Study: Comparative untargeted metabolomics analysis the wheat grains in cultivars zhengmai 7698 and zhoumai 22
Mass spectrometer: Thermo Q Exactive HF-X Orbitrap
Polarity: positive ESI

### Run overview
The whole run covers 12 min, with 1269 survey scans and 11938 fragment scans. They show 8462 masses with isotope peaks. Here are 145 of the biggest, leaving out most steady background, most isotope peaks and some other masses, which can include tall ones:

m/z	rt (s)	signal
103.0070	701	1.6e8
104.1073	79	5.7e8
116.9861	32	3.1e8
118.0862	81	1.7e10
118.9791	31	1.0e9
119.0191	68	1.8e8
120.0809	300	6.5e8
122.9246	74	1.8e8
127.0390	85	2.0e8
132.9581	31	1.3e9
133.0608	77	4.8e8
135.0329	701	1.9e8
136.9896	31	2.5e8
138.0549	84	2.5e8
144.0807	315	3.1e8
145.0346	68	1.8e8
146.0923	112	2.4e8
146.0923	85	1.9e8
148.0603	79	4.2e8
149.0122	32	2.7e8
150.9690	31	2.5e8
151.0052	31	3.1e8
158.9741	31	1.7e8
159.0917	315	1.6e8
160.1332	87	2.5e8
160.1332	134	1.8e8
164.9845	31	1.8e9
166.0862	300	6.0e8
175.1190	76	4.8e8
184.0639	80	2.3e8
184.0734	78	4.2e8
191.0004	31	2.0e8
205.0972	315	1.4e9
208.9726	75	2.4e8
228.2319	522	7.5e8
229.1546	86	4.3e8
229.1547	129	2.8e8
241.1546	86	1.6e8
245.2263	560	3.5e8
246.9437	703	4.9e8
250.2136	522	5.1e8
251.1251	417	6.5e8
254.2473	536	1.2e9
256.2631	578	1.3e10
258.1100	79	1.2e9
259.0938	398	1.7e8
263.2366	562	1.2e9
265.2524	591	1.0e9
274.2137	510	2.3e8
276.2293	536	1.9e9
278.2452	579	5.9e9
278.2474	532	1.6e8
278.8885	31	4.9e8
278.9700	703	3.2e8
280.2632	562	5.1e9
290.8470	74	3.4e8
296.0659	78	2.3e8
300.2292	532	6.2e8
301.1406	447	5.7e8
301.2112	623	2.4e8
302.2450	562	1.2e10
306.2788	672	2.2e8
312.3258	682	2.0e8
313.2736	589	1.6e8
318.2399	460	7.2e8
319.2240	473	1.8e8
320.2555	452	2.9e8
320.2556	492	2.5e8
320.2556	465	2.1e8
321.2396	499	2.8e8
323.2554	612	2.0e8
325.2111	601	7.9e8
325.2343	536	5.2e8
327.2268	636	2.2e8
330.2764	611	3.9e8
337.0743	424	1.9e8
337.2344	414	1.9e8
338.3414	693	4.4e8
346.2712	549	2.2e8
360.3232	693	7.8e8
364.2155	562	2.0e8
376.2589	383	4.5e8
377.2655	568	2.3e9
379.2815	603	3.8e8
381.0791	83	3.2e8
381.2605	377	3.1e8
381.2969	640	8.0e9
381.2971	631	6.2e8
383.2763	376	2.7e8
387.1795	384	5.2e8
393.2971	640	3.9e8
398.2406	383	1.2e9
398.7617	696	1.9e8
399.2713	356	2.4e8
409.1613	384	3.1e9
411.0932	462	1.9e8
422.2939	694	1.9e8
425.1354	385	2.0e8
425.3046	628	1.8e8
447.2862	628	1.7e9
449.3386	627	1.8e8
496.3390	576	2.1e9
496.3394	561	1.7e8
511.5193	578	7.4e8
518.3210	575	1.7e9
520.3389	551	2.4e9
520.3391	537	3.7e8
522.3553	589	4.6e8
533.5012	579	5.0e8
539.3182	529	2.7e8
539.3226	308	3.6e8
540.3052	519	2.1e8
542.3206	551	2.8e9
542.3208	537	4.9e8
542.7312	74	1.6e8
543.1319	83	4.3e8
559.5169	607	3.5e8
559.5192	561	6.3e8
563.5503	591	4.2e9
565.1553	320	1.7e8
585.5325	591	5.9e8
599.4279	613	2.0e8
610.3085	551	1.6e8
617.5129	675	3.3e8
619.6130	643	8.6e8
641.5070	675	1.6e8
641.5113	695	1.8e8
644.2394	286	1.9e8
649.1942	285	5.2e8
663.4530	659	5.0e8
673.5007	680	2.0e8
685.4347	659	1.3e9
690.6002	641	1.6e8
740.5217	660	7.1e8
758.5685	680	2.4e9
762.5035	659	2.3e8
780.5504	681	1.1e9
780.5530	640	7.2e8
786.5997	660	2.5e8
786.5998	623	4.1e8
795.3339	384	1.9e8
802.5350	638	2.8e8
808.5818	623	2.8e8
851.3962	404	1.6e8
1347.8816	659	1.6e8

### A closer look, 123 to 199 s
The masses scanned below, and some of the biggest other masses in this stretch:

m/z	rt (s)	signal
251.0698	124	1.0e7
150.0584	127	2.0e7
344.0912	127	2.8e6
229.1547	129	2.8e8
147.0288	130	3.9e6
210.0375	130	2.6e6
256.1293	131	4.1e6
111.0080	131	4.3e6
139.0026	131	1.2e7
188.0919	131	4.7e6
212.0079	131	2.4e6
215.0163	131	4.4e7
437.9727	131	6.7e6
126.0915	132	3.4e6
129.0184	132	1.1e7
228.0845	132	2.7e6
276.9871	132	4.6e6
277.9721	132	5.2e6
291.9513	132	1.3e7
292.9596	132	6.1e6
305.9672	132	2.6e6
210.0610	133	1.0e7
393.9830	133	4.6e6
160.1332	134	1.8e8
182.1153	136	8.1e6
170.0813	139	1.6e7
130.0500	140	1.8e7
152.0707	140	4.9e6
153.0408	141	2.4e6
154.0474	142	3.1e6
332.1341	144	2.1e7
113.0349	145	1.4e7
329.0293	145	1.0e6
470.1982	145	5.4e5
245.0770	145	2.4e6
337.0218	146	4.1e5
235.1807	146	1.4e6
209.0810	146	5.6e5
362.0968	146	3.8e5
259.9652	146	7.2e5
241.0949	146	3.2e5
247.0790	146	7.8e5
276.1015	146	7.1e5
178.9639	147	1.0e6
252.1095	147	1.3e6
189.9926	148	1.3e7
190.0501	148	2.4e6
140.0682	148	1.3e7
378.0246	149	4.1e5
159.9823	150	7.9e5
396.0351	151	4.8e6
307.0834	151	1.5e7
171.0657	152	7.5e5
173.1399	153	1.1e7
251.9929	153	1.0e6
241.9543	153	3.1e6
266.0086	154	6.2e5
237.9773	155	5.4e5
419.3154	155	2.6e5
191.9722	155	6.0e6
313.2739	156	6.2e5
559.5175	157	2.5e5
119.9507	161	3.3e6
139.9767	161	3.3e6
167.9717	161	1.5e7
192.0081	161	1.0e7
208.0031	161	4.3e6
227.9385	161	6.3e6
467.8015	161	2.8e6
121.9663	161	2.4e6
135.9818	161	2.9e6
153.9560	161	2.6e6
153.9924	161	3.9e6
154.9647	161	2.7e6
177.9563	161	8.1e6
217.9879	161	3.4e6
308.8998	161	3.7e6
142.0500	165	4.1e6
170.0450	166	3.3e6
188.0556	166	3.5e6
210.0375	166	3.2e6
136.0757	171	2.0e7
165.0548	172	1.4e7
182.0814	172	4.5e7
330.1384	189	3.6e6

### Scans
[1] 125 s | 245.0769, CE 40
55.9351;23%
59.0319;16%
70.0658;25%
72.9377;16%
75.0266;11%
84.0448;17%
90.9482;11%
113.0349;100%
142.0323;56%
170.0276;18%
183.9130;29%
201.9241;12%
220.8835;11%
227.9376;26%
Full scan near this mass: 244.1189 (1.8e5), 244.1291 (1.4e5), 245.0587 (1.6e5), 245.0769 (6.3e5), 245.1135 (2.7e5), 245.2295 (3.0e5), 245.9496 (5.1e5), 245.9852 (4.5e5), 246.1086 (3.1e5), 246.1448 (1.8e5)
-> Best ion formula, uncertain: C9H13N2O6+. Much of the strong signal is not assigned to this ion. The spectrum may be mixed.

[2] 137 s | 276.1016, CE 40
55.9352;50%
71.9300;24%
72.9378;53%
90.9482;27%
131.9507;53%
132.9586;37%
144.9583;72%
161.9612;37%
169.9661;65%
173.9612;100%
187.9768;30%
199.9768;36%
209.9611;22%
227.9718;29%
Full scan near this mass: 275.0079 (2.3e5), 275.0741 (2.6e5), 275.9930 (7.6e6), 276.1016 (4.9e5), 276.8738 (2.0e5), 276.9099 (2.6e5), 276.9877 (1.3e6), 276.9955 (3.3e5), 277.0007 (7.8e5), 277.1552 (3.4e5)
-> Reads as iron adduct ion (FeC12H23NONa+). Estimated probability 0.92. The spectrum may be mixed.

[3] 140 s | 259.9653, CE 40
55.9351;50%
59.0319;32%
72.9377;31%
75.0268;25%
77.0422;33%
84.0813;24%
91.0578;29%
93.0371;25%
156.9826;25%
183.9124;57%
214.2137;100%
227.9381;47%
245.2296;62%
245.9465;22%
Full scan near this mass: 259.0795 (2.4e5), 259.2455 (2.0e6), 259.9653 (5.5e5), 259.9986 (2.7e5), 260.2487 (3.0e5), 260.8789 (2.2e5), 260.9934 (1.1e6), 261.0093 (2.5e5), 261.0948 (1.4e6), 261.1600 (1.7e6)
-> Reads as iron adduct ion (FeC4H12O7S+). Estimated probability 0.84. The spectrum may be mixed.

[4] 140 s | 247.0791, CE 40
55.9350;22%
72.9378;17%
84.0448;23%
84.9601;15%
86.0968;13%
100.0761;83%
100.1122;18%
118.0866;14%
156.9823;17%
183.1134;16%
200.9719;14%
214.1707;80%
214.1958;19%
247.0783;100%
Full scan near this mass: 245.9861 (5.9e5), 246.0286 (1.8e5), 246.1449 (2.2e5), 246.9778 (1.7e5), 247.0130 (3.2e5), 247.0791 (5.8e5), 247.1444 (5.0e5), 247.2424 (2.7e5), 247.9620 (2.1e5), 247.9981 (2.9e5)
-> Small ions: 100.0761 C5H10NO+, 84.0448 C4H6NO+. The spectrum may be mixed.

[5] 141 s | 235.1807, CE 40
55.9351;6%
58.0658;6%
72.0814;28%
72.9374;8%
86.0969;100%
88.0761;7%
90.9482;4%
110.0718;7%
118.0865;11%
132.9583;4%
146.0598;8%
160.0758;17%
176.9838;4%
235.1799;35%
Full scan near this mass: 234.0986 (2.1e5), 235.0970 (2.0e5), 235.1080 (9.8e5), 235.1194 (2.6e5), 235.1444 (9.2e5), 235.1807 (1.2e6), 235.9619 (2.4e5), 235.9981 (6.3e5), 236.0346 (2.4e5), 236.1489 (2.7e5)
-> Ion C14H23N2O+, likely [M+H]+ of C14H22N2O; structure open. Estimated probability 0.89. The spectrum may be mixed.
Fragment ions: 58.0658 C3H8N+; 72.0814 C4H10N+; 86.0969 C5H12N+; 88.0761 C4H10NO+; 235.1799 C14H23N2O+ (precursor)

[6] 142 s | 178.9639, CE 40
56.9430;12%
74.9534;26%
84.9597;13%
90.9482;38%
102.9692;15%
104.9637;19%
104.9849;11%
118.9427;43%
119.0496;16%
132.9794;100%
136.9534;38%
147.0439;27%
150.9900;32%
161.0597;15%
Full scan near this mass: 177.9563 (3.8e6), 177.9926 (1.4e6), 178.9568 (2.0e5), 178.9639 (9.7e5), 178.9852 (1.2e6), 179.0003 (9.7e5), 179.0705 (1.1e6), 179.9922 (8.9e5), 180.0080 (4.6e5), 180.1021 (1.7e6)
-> Reads as inorganic or metal-containing ion. Estimated probability 0.80. The spectrum may be mixed.

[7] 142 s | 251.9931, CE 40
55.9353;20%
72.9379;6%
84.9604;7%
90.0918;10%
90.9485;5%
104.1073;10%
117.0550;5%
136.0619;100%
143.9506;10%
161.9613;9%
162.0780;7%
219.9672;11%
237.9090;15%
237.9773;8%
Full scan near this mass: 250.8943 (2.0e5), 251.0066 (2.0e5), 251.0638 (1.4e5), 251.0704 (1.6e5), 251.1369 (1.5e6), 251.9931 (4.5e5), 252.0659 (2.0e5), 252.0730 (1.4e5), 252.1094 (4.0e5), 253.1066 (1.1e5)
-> Reads as inorganic or metal-containing ion. Estimated probability 0.80. The spectrum may be mixed.

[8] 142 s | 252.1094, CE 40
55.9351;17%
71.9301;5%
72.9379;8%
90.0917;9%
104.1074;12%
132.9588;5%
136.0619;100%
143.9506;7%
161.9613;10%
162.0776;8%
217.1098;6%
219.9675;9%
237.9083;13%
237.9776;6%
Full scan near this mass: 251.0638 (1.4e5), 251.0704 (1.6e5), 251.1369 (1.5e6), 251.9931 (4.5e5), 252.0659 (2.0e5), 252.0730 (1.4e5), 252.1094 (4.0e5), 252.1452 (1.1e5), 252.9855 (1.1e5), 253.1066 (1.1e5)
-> Tentatively cordycepin, Nc1ncnc2c1ncn2C1OC(CO)CC1O or a related isomer (C10H13N5O3, [M+H]+). Estimated probability 0.56. The spectrum may be mixed.
Fragment ions: 136.0619 C5H6N5+; 162.0776 C7H8N5+
Possible structures for C10H13N5O3 [M+H]+ (probability): cordycepin, Nc1ncnc2c1ncn2C1OC(CO)CC1O (0.26); Oxetanocin A, Nc1ncnc2c1ncn2C1OC(CO)C1CO (0.03); 5'-deoxyadenosine, CC1OC(n2cnc3c(N)ncnc32)C(O)C1O (0.03); other (0.68)

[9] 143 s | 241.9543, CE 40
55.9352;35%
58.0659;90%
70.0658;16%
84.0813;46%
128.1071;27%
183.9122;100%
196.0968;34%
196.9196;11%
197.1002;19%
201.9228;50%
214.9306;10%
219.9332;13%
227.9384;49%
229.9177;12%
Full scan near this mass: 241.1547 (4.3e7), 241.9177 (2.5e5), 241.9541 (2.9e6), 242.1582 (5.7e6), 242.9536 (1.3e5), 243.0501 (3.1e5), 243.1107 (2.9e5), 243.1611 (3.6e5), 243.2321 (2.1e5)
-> Reads as iron adduct ion (FeC4H10O6S+). Estimated probability 0.90. The spectrum may be mixed.

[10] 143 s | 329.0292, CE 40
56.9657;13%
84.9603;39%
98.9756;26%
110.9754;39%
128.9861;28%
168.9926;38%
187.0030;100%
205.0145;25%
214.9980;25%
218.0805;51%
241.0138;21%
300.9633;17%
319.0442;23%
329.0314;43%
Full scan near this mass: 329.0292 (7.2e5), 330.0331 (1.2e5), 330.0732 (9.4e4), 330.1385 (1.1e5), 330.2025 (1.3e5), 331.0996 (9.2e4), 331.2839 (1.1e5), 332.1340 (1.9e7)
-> Reads as calcium adduct ion (CaC10H13N2O8+). Estimated probability 0.76.

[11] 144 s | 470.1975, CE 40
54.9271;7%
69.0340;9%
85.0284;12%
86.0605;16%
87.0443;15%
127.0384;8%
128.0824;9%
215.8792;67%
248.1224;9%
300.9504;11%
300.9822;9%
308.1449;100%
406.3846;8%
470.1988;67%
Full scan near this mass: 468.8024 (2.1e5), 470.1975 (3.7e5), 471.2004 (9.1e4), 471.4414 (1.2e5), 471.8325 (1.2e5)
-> Precursor loses C6H10O5 to 308.1449. Small ions: 87.0443 C4H7O2+, 86.0605 C4H8NO+, 85.0284 C4H5O2+, 69.0340 C4H5O+.

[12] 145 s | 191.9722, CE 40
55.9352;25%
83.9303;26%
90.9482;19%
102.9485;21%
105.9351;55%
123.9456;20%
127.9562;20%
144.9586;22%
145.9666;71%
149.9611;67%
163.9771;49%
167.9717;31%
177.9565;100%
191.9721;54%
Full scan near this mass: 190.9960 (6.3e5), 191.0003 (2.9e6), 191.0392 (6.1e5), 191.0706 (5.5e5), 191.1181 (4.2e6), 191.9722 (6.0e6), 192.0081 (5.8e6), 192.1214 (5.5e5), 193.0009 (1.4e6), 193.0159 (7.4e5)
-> Reads as inorganic or metal-containing ion. Estimated probability 0.80. The spectrum may be mixed.

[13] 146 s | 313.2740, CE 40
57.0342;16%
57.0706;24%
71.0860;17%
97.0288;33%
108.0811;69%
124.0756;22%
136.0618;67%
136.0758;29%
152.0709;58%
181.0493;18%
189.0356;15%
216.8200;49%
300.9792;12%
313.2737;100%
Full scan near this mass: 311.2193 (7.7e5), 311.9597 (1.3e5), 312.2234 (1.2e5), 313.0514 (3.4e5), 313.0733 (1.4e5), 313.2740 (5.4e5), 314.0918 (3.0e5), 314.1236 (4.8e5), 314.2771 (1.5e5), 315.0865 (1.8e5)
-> Best ion formula, uncertain: C19H37O3+. This spectrum alone may not be enough to confirm it. Much of the strong signal is not assigned to this ion.

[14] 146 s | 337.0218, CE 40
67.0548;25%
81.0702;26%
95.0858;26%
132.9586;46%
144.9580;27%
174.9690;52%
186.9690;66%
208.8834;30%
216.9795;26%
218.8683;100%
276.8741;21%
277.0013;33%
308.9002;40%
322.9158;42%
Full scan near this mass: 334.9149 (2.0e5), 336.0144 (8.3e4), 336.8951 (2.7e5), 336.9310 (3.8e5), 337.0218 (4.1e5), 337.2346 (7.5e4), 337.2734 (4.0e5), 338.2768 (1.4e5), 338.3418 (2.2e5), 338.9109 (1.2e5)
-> Reads as inorganic or metal-containing ion. Estimated probability 0.80. The spectrum may be mixed.

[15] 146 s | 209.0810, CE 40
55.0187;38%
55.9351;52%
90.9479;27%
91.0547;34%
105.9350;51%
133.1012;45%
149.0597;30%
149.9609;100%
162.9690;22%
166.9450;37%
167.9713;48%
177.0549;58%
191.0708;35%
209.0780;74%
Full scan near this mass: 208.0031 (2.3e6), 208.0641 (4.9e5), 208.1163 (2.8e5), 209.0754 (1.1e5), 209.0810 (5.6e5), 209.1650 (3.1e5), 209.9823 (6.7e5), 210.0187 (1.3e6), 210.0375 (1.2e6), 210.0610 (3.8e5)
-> Precursor loses H2O to 191.0708, CH4O to 177.0549. Small ions: 133.1012 C10H13+, 91.0547 C7H7+, 55.0187 C3H3O+. The spectrum may be mixed.

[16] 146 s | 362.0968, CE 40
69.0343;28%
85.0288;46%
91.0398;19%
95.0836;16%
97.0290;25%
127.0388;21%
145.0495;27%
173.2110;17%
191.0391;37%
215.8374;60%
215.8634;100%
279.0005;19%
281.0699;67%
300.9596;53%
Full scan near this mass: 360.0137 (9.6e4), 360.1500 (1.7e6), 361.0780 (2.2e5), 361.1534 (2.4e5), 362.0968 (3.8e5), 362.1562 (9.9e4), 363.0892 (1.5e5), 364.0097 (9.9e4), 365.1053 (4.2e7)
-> Small ions: 97.0290 C5H5O2+, 91.0398 C3H7O3+, 85.0288 C4H5O2+, 69.0343 C4H5O+.

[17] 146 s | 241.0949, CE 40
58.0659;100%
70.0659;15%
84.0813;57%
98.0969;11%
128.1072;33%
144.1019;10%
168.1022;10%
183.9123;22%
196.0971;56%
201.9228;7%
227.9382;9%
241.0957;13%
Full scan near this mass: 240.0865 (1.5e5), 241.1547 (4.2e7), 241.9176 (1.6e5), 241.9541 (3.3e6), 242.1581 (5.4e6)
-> Ranked ion formulas (unconfirmed): C12H14N2NaO2+, score 0.22. Small ions: 98.0969 C6H12N+, 84.0813 C5H10N+, 70.0659 C4H8N+, 58.0659 C3H8N+. The spectrum may be mixed.

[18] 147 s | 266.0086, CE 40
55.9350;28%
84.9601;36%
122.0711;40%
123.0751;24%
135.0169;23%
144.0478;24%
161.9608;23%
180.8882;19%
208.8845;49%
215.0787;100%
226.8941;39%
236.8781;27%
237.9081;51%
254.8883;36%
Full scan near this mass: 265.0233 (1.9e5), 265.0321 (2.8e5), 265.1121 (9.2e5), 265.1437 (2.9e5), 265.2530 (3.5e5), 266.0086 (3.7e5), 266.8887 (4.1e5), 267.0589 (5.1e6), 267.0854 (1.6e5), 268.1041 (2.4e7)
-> Reads as inorganic or metal-containing ion. Estimated probability 0.80. The spectrum may be mixed.

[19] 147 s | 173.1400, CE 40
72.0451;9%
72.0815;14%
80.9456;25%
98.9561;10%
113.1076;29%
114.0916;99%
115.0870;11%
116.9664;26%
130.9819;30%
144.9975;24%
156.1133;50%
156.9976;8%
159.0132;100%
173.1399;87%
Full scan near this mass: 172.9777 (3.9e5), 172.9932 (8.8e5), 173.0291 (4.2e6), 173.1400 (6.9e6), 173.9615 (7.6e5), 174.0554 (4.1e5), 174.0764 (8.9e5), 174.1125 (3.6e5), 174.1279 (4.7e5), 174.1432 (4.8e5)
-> Ion formula C7H17N4O+; adduct and structure open.

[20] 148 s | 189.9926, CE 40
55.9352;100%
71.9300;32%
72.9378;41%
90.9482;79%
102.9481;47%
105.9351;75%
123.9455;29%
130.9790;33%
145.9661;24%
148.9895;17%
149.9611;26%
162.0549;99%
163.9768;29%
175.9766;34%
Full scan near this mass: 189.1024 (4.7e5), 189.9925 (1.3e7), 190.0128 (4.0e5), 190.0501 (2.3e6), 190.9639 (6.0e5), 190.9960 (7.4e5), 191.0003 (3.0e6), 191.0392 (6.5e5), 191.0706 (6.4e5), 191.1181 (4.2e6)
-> Reads as inorganic or metal-containing ion. Estimated probability 0.80.

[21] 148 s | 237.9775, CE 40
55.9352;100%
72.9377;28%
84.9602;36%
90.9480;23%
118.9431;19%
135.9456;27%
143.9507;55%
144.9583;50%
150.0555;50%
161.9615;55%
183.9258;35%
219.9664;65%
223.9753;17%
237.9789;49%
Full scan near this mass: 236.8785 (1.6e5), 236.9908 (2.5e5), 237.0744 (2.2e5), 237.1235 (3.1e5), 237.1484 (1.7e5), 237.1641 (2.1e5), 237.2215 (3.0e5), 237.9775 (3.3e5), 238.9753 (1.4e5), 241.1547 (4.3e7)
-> Reads as inorganic or metal-containing ion. Estimated probability 0.80. The spectrum may be mixed.

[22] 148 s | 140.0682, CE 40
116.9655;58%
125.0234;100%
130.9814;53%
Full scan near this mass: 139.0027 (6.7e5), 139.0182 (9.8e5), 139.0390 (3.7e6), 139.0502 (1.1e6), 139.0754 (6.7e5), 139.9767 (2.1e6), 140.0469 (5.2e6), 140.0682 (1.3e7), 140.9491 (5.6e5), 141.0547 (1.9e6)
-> Best ion formula, uncertain: C5H11NNaO2+. Possibly formed in the source. Much of the strong signal is not assigned to this ion.

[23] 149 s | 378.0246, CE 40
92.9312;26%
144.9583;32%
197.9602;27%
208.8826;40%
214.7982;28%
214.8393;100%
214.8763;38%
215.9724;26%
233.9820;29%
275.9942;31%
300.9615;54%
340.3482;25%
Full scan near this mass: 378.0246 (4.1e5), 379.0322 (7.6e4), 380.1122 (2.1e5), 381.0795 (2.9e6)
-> Reads as inorganic or metal-containing ion. Estimated probability 0.65.

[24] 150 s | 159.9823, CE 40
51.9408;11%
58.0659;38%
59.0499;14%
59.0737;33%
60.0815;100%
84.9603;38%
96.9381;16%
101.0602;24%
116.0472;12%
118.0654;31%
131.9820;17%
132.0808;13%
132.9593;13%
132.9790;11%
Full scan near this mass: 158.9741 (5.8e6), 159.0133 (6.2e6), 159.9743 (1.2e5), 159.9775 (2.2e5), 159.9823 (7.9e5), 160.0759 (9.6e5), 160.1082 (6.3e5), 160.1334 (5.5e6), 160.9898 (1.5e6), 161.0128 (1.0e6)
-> No annotation. The spectrum may be mixed.

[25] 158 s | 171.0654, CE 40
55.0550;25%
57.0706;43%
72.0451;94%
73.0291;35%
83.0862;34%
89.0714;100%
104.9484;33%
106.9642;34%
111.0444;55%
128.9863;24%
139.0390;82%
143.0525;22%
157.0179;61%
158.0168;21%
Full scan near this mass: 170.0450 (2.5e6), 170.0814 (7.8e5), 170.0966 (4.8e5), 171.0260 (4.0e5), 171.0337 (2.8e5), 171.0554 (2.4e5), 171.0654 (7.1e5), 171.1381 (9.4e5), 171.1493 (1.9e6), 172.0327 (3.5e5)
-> Precursor loses CH4O to 139.0390, C2H4O2 to 111.0444. Small ions: 111.0444 C6H7O2+, 89.0714 C3H9N2O+, 83.0862 C6H11+, 73.0291 C3H5O2+, 57.0706 C4H9+, 55.0550 C4H7+. The spectrum may be mixed.

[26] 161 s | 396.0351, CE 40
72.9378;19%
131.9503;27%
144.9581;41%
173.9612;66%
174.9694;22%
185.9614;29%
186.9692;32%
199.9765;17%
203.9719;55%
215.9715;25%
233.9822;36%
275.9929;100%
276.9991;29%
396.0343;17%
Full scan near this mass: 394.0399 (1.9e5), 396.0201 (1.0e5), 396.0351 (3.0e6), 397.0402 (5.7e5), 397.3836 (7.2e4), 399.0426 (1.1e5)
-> Reads as inorganic or metal-containing ion. Estimated probability 0.80.

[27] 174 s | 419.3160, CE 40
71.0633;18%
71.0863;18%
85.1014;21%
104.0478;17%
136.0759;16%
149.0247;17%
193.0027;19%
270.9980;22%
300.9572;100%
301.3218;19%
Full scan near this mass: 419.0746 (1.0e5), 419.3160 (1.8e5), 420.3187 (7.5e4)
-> Best ion formula, uncertain: C26H43O4+. Much of the strong signal is not assigned to this ion.

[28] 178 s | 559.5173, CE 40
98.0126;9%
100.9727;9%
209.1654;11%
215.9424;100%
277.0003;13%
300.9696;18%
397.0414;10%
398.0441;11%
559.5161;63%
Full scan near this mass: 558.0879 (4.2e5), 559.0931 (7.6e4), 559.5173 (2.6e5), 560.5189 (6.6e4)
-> Ion formula C34H68N2NaO2+; adduct and structure open. This ion alone may not settle the call. Much of the strong signal is not assigned to this ion.

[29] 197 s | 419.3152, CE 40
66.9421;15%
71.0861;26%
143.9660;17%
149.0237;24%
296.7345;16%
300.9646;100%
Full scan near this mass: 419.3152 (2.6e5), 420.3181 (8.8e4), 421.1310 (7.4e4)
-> Ion formula C26H43O4+; adduct and structure open. A better scan would help confirm this. Much of the strong signal is not assigned to this ion.

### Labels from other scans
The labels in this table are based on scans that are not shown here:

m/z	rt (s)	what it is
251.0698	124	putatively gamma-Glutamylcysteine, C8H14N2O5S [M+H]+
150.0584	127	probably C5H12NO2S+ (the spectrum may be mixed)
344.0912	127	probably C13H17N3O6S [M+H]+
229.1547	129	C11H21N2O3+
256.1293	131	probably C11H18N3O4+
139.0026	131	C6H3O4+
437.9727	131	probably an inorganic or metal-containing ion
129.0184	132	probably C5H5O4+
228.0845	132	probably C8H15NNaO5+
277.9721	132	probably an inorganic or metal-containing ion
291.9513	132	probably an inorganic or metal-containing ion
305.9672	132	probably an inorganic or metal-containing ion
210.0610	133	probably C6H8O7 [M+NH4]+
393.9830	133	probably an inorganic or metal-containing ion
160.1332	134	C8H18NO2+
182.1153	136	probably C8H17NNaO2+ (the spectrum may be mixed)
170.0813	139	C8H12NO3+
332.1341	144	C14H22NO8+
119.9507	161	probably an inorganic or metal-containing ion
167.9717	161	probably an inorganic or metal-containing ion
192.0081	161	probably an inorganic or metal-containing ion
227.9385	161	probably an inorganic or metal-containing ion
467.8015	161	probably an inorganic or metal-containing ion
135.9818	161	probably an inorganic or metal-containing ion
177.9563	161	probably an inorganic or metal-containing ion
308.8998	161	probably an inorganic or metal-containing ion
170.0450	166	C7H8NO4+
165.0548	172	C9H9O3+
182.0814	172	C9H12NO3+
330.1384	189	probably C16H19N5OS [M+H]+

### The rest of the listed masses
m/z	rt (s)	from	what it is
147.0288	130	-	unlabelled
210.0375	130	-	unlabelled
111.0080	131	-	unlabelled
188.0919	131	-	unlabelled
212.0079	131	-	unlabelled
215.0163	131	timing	probably [M+Na]+ of the molecule that gives 210.0610 (C6H8O7)
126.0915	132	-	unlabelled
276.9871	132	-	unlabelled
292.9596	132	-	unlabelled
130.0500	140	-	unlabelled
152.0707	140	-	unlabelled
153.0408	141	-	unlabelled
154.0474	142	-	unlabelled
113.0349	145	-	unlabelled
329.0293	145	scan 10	probably a calcium adduct ion
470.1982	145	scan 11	unlabelled
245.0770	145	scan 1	tentatively C9H13N2O6+ (the spectrum may be mixed)
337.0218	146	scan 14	probably an inorganic or metal-containing ion
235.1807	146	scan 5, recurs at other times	probably C14H22N2O [M+H]+ (the spectrum may be mixed) (perhaps background, or a peak's tail)
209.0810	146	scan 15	unlabelled
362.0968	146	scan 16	unlabelled
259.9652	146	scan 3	probably an iron adduct ion
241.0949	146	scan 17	unlabelled
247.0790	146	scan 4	unlabelled
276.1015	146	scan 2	probably an iron adduct ion
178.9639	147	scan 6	probably an inorganic or metal-containing ion
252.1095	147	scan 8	tentatively cordycepin or an isomer, C10H13N5O3 [M+H]+ (the spectrum may be mixed)
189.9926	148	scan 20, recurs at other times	probably an inorganic or metal-containing ion (perhaps background, or a peak's tail)
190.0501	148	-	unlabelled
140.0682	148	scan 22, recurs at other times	tentatively C5H11NNaO2+ (the spectrum may be mixed) (perhaps background, or a peak's tail)
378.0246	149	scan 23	probably an inorganic or metal-containing ion
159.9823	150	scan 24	unlabelled
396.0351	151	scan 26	probably an inorganic or metal-containing ion
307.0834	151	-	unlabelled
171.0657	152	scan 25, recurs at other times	unlabelled (perhaps background, or a peak's tail)
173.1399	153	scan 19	probably C7H17N4O+
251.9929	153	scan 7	probably an inorganic or metal-containing ion
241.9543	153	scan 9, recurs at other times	probably an iron adduct ion (perhaps background, or a peak's tail)
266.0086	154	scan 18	probably an inorganic or metal-containing ion
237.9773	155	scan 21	probably an inorganic or metal-containing ion
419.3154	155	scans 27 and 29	tentatively C26H43O4+ (the spectrum may be mixed)
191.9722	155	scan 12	probably an inorganic or metal-containing ion
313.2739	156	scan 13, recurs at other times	tentatively C19H37O3+ (the spectrum may be mixed) (perhaps background, or a peak's tail)
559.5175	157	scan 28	probably C34H68N2NaO2+ (the spectrum may be mixed)
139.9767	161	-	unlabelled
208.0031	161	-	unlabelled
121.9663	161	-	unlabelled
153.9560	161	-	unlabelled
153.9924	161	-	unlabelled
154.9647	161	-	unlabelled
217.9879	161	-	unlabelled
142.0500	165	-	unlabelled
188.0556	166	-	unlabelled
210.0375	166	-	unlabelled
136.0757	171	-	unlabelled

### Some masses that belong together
- At 133 s, 2 masses probably come from one molecule, C6H8O7: 210.0610 [M+NH4]+ and 215.0163 [M+Na]+.